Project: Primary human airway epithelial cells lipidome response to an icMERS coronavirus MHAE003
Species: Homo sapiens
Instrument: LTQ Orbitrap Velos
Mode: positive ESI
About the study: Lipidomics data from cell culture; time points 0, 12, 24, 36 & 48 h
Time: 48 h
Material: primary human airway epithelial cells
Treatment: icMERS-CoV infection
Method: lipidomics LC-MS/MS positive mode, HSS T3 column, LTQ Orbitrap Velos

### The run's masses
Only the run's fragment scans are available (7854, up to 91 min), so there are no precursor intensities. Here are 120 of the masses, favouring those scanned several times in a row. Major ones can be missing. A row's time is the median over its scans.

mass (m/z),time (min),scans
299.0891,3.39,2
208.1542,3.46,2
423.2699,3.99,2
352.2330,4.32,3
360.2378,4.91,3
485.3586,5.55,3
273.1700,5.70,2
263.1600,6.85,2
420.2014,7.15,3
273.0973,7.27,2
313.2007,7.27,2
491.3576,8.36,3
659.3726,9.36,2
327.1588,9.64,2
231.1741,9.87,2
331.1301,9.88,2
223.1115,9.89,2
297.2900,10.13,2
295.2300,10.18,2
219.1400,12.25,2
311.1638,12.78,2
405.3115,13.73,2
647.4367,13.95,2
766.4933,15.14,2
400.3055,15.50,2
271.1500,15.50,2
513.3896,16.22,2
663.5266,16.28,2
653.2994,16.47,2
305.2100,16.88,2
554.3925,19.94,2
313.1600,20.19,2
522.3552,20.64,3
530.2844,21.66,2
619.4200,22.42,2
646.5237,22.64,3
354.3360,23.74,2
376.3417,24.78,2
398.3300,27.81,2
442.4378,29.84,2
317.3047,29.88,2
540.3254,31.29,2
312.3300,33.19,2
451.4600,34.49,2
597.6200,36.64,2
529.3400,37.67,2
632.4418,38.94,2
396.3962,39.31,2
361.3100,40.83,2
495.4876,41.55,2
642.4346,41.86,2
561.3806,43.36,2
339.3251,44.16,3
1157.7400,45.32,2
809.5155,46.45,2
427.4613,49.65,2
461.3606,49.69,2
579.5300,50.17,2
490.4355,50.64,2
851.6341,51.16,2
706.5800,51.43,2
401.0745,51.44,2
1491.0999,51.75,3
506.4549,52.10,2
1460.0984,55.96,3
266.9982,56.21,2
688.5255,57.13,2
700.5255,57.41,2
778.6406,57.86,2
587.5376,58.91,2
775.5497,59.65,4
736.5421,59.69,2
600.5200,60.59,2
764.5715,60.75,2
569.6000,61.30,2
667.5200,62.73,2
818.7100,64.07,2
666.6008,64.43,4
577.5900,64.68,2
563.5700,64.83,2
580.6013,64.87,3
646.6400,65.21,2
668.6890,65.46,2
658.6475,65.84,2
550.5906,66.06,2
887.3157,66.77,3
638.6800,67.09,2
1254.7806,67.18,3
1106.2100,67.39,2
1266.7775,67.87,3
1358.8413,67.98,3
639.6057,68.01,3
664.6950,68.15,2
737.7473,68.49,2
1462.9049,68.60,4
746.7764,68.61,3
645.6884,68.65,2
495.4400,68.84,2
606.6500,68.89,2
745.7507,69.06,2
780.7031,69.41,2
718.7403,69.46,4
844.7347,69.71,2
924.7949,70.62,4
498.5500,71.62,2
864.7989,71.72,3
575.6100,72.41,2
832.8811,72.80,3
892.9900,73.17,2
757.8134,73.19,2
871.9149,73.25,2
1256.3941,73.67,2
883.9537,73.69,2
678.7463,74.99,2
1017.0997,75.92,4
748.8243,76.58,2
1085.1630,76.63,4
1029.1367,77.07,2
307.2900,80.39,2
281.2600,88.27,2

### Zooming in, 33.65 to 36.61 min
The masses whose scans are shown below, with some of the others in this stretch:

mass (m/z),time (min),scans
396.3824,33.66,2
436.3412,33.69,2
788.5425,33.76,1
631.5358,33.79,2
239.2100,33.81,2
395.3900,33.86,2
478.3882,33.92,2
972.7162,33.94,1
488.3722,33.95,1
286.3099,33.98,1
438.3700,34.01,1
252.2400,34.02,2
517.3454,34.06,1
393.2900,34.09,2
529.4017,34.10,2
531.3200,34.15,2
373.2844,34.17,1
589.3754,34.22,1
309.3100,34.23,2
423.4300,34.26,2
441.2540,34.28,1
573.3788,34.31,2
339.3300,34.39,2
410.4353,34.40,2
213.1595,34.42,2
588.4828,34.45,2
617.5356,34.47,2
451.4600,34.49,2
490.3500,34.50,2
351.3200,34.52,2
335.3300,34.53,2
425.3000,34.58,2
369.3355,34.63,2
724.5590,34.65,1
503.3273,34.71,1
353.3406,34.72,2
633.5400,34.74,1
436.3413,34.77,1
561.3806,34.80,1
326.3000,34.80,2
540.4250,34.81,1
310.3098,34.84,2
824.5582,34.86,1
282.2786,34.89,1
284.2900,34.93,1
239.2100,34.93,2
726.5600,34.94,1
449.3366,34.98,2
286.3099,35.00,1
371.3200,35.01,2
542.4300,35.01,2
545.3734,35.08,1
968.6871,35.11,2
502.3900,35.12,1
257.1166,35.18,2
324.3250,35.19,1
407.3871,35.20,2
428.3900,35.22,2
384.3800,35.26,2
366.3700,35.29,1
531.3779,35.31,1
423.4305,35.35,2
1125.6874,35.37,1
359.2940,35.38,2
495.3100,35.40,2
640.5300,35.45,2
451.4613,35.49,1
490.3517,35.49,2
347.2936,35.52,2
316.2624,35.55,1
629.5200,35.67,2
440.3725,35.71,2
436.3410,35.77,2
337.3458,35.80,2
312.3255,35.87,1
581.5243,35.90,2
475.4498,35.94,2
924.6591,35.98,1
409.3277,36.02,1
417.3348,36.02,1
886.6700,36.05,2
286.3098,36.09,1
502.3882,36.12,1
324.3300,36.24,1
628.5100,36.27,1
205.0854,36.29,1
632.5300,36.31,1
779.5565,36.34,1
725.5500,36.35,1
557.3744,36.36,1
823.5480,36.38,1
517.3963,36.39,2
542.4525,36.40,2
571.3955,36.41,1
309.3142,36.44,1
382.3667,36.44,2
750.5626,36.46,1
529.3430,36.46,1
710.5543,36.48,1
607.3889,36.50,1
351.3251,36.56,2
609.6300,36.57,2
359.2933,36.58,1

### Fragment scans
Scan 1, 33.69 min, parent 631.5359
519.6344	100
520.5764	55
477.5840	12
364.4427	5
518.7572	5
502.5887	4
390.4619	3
Likely inorganic or metal-containing ion. This scan alone may not settle the call. (p = 0.75)

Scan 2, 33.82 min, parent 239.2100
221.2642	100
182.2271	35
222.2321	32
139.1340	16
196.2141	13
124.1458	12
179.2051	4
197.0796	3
Ion formula C14H27N2O+; adduct and structure open. This scan alone may not settle the call. Some main peaks are unassigned, so the spectrum may be mixed.

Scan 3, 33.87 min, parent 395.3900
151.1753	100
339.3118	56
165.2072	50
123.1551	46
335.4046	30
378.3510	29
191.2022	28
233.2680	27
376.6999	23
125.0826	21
Ion formula C26H51O2+; adduct and structure open. This scan alone may not settle the call. Some main peaks are unassigned, so the spectrum may be mixed.

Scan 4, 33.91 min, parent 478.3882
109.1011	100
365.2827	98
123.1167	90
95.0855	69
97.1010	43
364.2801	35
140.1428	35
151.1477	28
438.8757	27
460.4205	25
Ion formula probably C29H52NO4+. (p = 0.79).
Annotated peaks:
  m/z 95.0855 C7H11+
  m/z 97.1010 C7H13+
  m/z 109.1011 C8H13+
  m/z 123.1167 C9H15+
  m/z 140.1428 C9H18N+
  m/z 151.1477 C11H19+
  m/z 365.2827 C26H37O+

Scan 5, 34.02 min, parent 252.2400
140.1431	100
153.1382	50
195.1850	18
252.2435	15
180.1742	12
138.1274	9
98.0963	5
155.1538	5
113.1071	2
No confident match or formula.

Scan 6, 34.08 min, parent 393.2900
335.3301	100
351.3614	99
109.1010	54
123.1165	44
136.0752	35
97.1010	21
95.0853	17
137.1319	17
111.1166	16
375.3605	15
Fragments with one fitting formula: 137.1319 C10H17+, 123.1165 C9H15+, 111.1166 C8H15+, 109.1010 C8H13+, 97.1010 C7H13+, 95.0853 C7H11+.

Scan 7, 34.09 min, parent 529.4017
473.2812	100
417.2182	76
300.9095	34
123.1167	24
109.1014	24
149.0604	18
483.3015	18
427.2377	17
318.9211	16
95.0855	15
Fragments with one fitting formula: 123.1167 C9H15+, 109.1014 C8H13+, 95.0855 C7H11+.

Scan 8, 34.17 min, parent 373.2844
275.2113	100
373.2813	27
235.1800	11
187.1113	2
Likely formula C23H36N2O2 ([M+H]+, ion C23H37N2O2+). (p = 0.91).
Annotated peaks:
  m/z 235.1800 C14H23N2O+
  m/z 275.2113 C17H27N2O+ (loss of C6H10O)
  m/z 373.2813 C23H37N2O2+ precursor

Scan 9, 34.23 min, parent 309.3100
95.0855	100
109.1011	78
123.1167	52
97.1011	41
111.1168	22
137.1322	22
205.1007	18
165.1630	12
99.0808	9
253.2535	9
Fragments with one fitting formula: 109.1011 C8H13+, 99.0808 C6H11O+, 97.1011 C7H13+, 95.0855 C7H11+.

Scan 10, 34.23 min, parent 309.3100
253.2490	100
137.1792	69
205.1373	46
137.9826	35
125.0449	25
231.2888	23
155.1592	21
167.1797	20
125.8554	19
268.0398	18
Neutral losses: C4H8 to 253.2490.

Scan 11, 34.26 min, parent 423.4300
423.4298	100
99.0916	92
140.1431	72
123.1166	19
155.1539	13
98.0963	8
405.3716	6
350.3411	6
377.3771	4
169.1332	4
[M+H]+ of C27H54N2O; a weak lead is N-(2,2,6,6-tetramethylpiperidin-4-yl)octadecanamide, CCCCCCCCCCCCCCCCCC(=O)NC1CC(C)(C)NC(C)(C)C1 or something close to it. (p = 0.65).
Annotated peaks:
  m/z 98.0963 C6H12N+
  m/z 99.0916 C5H11N2+
  m/z 123.1166 C9H15+
  m/z 140.1431 C9H18N+
  m/z 155.1539 C9H19N2+
  m/z 169.1332 C9H17N2O+
  m/z 350.3411 C23H44NO+ (loss of C4H11N)
  m/z 377.3771 C26H49O+ (loss of CH6N2)
  m/z 423.4298 C27H55N2O+ precursor

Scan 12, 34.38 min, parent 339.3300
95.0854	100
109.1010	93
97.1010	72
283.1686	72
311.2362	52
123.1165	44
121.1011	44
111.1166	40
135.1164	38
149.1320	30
Fragments with one fitting formula: 135.1164 C10H15+, 123.1165 C9H15+, 121.1011 C9H13+, 111.1166 C8H15+, 109.1010 C8H13+, 97.1010 C7H13+, 95.0854 C7H11+.

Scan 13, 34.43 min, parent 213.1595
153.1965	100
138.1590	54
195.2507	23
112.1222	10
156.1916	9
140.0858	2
Ion formula probably C11H21N2O2+. This scan alone may not settle the call. Some main peaks are unassigned, so the spectrum may be mixed.

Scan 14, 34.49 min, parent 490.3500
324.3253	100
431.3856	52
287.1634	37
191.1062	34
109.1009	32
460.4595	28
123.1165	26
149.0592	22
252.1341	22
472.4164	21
Fragments with one fitting formula: 123.1165 C9H15+, 109.1009 C8H13+.

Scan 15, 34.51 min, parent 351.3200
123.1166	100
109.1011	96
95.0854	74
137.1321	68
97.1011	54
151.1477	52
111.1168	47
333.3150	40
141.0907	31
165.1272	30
Fragments with one fitting formula: 151.1477 C11H19+, 137.1321 C10H17+, 123.1166 C9H15+, 111.1168 C8H15+, 109.1011 C8H13+, 97.1011 C7H13+, 95.0854 C7H11+.

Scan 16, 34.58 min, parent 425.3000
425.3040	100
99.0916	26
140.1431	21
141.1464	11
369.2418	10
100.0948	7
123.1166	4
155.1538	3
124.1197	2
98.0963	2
Fragments with one fitting formula: 155.1538 C9H19N2+, 140.1431 C9H18N+, 123.1166 C9H15+, 99.0916 C5H11N2+, 98.0963 C6H12N+.

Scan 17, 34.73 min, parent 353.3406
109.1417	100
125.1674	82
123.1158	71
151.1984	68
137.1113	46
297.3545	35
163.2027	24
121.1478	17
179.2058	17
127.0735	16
Ion formula C23H45O2+; adduct and structure open. This scan alone may not settle the call. Some main peaks are unassigned, so the spectrum may be mixed.

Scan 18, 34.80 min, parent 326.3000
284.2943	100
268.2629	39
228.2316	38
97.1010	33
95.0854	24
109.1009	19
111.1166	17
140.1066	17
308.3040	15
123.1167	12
Fragments with one fitting formula: 123.1167 C9H15+, 111.1166 C8H15+, 109.1009 C8H13+, 97.1010 C7H13+, 95.0854 C7H11+.

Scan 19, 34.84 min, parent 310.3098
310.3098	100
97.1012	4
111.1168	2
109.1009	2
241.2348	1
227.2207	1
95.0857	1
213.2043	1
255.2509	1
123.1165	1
Likely formula C20H39NO ([M+H]+, ion C20H40NO+). (p = 0.76).
Annotated peaks:
  m/z 95.0857 C7H11+
  m/z 97.1012 C7H13+
  m/z 109.1009 C8H13+
  m/z 111.1168 C8H15+
  m/z 123.1165 C9H15+
  m/z 310.3098 C20H40NO+ precursor

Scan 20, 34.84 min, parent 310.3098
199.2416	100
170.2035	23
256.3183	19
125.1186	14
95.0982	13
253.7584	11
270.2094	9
Ion formula C20H40NO+; adduct and structure open. (p = 0.96).
Annotated peaks:
  m/z 199.2416 C14H31+

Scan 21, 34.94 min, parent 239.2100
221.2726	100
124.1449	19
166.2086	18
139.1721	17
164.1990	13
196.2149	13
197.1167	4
Ion formula C14H27N2O+; adduct and structure open. This scan alone may not settle the call. Some main peaks are unassigned, so the spectrum may be mixed.

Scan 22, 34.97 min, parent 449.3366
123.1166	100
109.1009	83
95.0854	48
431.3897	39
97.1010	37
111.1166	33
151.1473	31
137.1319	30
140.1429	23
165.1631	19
Candidate ion formulas, none certain: C26H45N2O4+ 0.44. Fragments with one fitting formula: 165.1631 C12H21+, 151.1473 C11H19+, 140.1429 C9H18N+, 137.1319 C10H17+, 123.1166 C9H15+, 111.1166 C8H15+, 109.1009 C8H13+, 97.1010 C7H13+, 95.0854 C7H11+.

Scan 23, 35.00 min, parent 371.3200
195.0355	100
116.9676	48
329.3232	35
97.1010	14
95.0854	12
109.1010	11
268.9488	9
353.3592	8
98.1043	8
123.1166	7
Fragments with one fitting formula: 123.1166 C9H15+, 109.1010 C8H13+, 97.1010 C7H13+, 95.0854 C7H11+.

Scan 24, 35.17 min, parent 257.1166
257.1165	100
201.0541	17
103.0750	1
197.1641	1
Likely formula C16H16O3 ([M+H]+, ion C16H17O3+). (p = 0.83).
Annotated peaks:
  m/z 103.0750 C5H11O2+
  m/z 201.0541 C12H9O3+ (loss of C4H8)
  m/z 257.1165 C16H17O3+ precursor

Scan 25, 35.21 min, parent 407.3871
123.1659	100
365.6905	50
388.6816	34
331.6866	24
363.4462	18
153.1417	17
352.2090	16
Ion formula C27H51O2+; adduct and structure open. This scan alone may not settle the call. Some main peaks are unassigned, so the spectrum may be mixed.

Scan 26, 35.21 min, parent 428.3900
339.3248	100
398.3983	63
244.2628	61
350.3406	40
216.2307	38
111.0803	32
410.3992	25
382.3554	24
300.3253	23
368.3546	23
No confident match or formula.

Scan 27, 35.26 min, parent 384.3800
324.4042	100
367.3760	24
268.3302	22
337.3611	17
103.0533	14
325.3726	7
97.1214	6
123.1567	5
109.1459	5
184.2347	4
Ion formula probably C24H50NO2+. This scan alone may not settle the call. Some main peaks are unassigned, so the spectrum may be mixed.

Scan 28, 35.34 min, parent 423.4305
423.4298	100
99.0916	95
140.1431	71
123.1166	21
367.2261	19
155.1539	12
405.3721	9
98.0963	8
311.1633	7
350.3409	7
[M+H]+ of C27H54N2O; a weak lead is N-(2,2,6,6-tetramethylpiperidin-4-yl)octadecanamide, CCCCCCCCCCCCCCCCCC(=O)NC1CC(C)(C)NC(C)(C)C1 or something close to it. (p = 0.64).
Annotated peaks:
  m/z 98.0963 C6H12N+
  m/z 99.0916 C5H11N2+
  m/z 123.1166 C9H15+
  m/z 140.1431 C9H18N+
  m/z 155.1539 C9H19N2+
  m/z 350.3409 C23H44NO+ (loss of C4H11N)
  m/z 423.4298 C27H55N2O+ precursor

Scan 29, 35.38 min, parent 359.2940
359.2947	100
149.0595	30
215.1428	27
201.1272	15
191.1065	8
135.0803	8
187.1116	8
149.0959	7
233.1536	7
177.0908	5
Precursor ion composition C24H39O2+; no structure assigned.
Annotated peaks:
  m/z 135.0803 C9H11O+
  m/z 149.0595 C9H9O2+
  m/z 149.0959 C10H13O+
  m/z 177.0908 C11H13O2+
  m/z 187.1116 C13H15O+
  m/z 191.1065 C12H15O2+
  m/z 201.1272 C14H17O+
  m/z 215.1428 C15H19O+
  m/z 233.1536 C15H21O2+
  m/z 359.2947 C24H39O2+ precursor

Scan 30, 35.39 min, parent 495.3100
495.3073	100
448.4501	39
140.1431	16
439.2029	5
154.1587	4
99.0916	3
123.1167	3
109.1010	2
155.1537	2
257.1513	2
Fragments with one fitting formula: 154.1587 C10H20N+, 140.1431 C9H18N+, 123.1167 C9H15+, 99.0916 C5H11N2+.

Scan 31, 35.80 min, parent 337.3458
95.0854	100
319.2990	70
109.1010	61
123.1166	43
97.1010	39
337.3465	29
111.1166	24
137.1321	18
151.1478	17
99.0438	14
Likely formula C23H44O ([M+H]+, ion C23H45O+). (p = 0.95).
Annotated peaks:
  m/z 95.0854 C7H11+
  m/z 97.1010 C7H13+
  m/z 109.1010 C8H13+
  m/z 111.1166 C8H15+
  m/z 123.1166 C9H15+
  m/z 137.1321 C10H17+
  m/z 151.1478 C11H19+
  m/z 337.3465 C23H45O+ precursor
Ranked candidates for C23H44O [M+H]+:
  tricos-14-en-6-one, CCCCCCCCC=CCCCCCCCC(=O)CCCCC 0.09
  tricos-14-en-2-one, CCCCCCCCC=CCCCCCCCCCCCC(C)=O 0.04
  something else 0.87

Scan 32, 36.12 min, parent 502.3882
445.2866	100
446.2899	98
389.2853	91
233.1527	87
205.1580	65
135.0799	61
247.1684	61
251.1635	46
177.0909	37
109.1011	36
Fragments with one fitting formula: 109.1011 C8H13+.

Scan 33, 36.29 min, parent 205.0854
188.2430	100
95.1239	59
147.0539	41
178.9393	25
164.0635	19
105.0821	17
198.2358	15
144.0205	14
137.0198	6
Ion formula C12H13O3+; adduct and structure open. This scan alone may not settle the call. Some main peaks are unassigned, so the spectrum may be mixed.

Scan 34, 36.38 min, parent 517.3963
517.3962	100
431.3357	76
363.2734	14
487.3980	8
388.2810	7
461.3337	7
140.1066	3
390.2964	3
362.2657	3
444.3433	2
Candidate ion formulas, none certain: C26H53N4O6+ 0.09.

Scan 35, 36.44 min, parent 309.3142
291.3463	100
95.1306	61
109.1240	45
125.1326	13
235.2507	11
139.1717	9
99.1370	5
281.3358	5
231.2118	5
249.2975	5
Ion formula C21H41O+; adduct and structure open. This scan alone may not settle the call. Some main peaks are unassigned, so the spectrum may be mixed.

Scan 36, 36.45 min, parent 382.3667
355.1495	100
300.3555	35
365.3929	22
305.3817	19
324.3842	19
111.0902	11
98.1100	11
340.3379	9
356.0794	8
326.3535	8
Ion formula C24H48NO2+; adduct and structure open. This scan alone may not settle the call. Some main peaks are unassigned, so the spectrum may be mixed.

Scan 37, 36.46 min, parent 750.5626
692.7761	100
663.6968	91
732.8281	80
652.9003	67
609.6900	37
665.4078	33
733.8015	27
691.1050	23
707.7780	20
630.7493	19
Ion formula probably C40H81NO9P+. Some main peaks are unassigned, so the spectrum may be mixed.

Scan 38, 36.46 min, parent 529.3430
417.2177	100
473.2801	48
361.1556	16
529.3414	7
Ion formula probably C32H50O4P+. (p = 0.52).
Annotated peaks:
  m/z 361.1556 C20H26O4P+
  m/z 417.2177 C24H34O4P+
  m/z 473.2801 C28H42O4P+ (loss of C4H8)
  m/z 529.3414 C32H50O4P+ precursor

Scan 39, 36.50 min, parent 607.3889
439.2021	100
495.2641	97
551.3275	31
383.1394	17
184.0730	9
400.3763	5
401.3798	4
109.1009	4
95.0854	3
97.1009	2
Likely formula C38H55O4P ([M+H]+, ion C38H56O4P+). (p = 0.86).
Annotated peaks:
  m/z 383.1394 C22H24O4P+
  m/z 439.2021 C26H32O4P+
  m/z 495.2641 C30H40O4P+
  m/z 551.3275 C34H48O4P+ (loss of C4H8)
Ranked candidates for C38H55O4P [M+H]+:
  CC(C)(C)c1ccc(OP(=O)(Oc2ccc(C(C)(C)C)cc2C(C)(C)C)Oc2ccc(C(C)(C)C)cc2C(C)(C)C)cc1 (in silico) 0.16
  (2-tert-butylphenyl) bis(2,4-ditert-butylphenyl) phosphate, CC(C)(C)c1ccc(OP(=O)(Oc2ccccc2C(C)(C)C)Oc2ccc(C(C)(C)C)cc2C(C)(C)C)c(C(C)(C)C)c1 0.04
  something else 0.80

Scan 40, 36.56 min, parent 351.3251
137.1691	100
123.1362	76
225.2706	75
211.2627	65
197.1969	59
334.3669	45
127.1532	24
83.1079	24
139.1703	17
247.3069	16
Ion formula C23H43O2+; adduct and structure open. This scan alone may not settle the call. Some main peaks are unassigned, so the spectrum may be mixed.

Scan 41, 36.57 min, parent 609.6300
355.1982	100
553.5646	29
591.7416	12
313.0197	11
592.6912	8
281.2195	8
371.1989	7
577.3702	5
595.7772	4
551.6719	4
Likely siloxane background ion. This scan alone may not settle the call. (p = 0.93)

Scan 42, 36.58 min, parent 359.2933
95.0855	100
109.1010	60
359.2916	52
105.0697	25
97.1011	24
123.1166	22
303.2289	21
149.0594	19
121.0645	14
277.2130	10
Ion formula C24H39O2+; adduct and structure open. (p = 0.99).
Annotated peaks:
  m/z 95.0855 C7H11+
  m/z 97.1011 C7H13+
  m/z 105.0697 C8H9+
  m/z 109.1010 C8H13+
  m/z 121.0645 C8H9O+
  m/z 123.1166 C9H15+
  m/z 149.0594 C9H9O2+
  m/z 359.2916 C24H39O2+ precursor
Ranked candidates:
  1-Phenyloctadecane-1,3-dione, CCCCCCCCCCCCCCCC(=O)CC(=O)c1ccccc1 as [M+H]+ 0.13
  [(2R)-2-hydroxy-2-phenylethyl] hexadecanoate, CCCCCCCCCCCCCCCC(=O)OCC(O)c1ccccc1 as [M+H-H2O]+ 0.04
  (4-ethenylphenyl) hexadecanoate, C=Cc1ccc(OC(=O)CCCCCCCCCCCCCCC)cc1 as [M+H]+ 0.03
  [(Z)-2-phenylethenyl] hexadecanoate, CCCCCCCCCCCCCCCC(=O)OC=Cc1ccccc1 as [M+H]+ (in silico) 0.03
  something else 0.77

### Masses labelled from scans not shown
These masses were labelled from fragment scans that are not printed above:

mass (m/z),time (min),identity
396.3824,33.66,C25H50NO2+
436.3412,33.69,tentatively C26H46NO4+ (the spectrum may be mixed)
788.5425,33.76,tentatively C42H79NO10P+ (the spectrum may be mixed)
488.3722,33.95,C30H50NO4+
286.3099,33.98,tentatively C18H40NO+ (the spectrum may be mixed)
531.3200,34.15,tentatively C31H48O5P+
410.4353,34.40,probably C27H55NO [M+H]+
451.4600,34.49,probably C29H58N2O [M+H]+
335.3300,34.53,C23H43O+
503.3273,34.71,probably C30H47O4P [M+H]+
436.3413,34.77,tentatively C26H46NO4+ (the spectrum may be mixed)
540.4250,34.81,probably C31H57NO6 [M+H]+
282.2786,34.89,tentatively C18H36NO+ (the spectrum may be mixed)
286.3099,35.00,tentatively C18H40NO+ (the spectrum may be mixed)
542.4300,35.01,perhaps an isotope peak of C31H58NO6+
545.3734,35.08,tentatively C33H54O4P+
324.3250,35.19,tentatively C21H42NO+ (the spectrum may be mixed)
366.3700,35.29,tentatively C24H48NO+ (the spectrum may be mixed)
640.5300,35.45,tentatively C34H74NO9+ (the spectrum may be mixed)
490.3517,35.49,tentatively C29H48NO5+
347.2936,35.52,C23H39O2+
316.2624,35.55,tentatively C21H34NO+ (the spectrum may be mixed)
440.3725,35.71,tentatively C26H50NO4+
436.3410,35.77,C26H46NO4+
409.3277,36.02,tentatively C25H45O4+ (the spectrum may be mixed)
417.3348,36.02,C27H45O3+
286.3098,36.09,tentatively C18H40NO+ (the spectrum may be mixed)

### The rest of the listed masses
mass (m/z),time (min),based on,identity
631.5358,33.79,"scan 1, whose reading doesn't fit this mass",no label
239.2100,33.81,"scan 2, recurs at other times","probably C14H27N2O+ (the spectrum may be mixed) (perhaps background, or a peak's tail)"
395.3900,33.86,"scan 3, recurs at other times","probably C26H51O2+ (the spectrum may be mixed) (perhaps background, or a peak's tail)"
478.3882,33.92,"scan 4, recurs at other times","tentatively C29H52NO4+ (perhaps background, or a peak's tail)"
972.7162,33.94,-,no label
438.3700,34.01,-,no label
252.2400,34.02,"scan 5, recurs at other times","no label (perhaps background, or a peak's tail)"
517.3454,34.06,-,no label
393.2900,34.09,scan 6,no label
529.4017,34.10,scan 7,no label
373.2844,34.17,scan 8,probably C23H36N2O2 [M+H]+
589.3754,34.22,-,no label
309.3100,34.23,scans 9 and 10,no label
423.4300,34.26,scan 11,"tentatively N-(2,2,6,6-tetramethylpiperidin-4-yl)octadecanamide or an isomer, C27H54N2O [M+H]+, usually a lab contaminant"
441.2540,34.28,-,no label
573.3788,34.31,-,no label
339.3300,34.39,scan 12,no label
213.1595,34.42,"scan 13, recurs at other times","tentatively C11H21N2O2+ (the spectrum may be mixed) (perhaps background, or a peak's tail)"
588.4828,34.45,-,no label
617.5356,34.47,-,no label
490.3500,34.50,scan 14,no label
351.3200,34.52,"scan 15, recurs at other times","no label (perhaps background, or a peak's tail)"
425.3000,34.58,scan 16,no label
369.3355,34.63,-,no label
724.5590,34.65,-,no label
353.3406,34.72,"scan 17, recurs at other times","probably C23H45O2+ (the spectrum may be mixed) (perhaps background, or a peak's tail)"
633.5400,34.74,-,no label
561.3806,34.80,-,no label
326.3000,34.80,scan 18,no label
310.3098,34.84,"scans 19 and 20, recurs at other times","probably C20H39NO [M+H]+ (perhaps background, or a peak's tail)"
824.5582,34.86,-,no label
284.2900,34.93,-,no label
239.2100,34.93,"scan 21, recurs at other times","probably C14H27N2O+ (the spectrum may be mixed) (perhaps background, or a peak's tail)"
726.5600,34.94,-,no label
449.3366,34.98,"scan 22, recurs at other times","no label (perhaps background, or a peak's tail)"
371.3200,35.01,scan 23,no label
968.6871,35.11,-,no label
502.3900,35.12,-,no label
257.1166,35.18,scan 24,probably C16H16O3 [M+H]+
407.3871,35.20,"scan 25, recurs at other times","probably C27H51O2+ (the spectrum may be mixed) (perhaps background, or a peak's tail)"
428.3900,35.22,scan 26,no label
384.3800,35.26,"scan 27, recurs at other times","tentatively C24H50NO2+ (the spectrum may be mixed) (perhaps background, or a peak's tail)"
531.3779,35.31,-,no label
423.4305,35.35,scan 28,"tentatively N-(2,2,6,6-tetramethylpiperidin-4-yl)octadecanamide or an isomer, C27H54N2O [M+H]+, usually a lab contaminant"
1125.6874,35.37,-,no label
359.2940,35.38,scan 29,C24H39O2+
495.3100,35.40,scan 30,no label
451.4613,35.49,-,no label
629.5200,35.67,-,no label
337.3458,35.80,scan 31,probably C23H44O [M+H]+
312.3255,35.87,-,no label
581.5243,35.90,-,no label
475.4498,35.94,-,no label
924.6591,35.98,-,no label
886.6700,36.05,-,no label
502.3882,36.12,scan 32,no label
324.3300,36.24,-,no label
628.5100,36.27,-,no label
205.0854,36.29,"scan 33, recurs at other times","probably C12H13O3+ (the spectrum may be mixed) (perhaps background, or a peak's tail)"
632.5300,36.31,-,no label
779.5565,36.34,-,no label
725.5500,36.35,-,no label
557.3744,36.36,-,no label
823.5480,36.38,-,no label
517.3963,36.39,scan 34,no label
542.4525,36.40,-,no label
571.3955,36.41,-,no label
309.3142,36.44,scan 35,probably C21H41O+ (the spectrum may be mixed)
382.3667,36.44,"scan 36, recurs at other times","probably C24H48NO2+ (the spectrum may be mixed) (perhaps background, or a peak's tail)"
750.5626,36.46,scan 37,tentatively C40H81NO9P+ (the spectrum may be mixed)
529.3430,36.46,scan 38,tentatively C32H50O4P+
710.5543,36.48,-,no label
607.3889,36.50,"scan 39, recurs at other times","probably C38H55O4P [M+H]+ (perhaps background, or a peak's tail)"
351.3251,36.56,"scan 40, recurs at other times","probably C23H43O2+ (the spectrum may be mixed) (perhaps background, or a peak's tail)"
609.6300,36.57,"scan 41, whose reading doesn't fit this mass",no label
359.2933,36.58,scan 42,C24H39O2+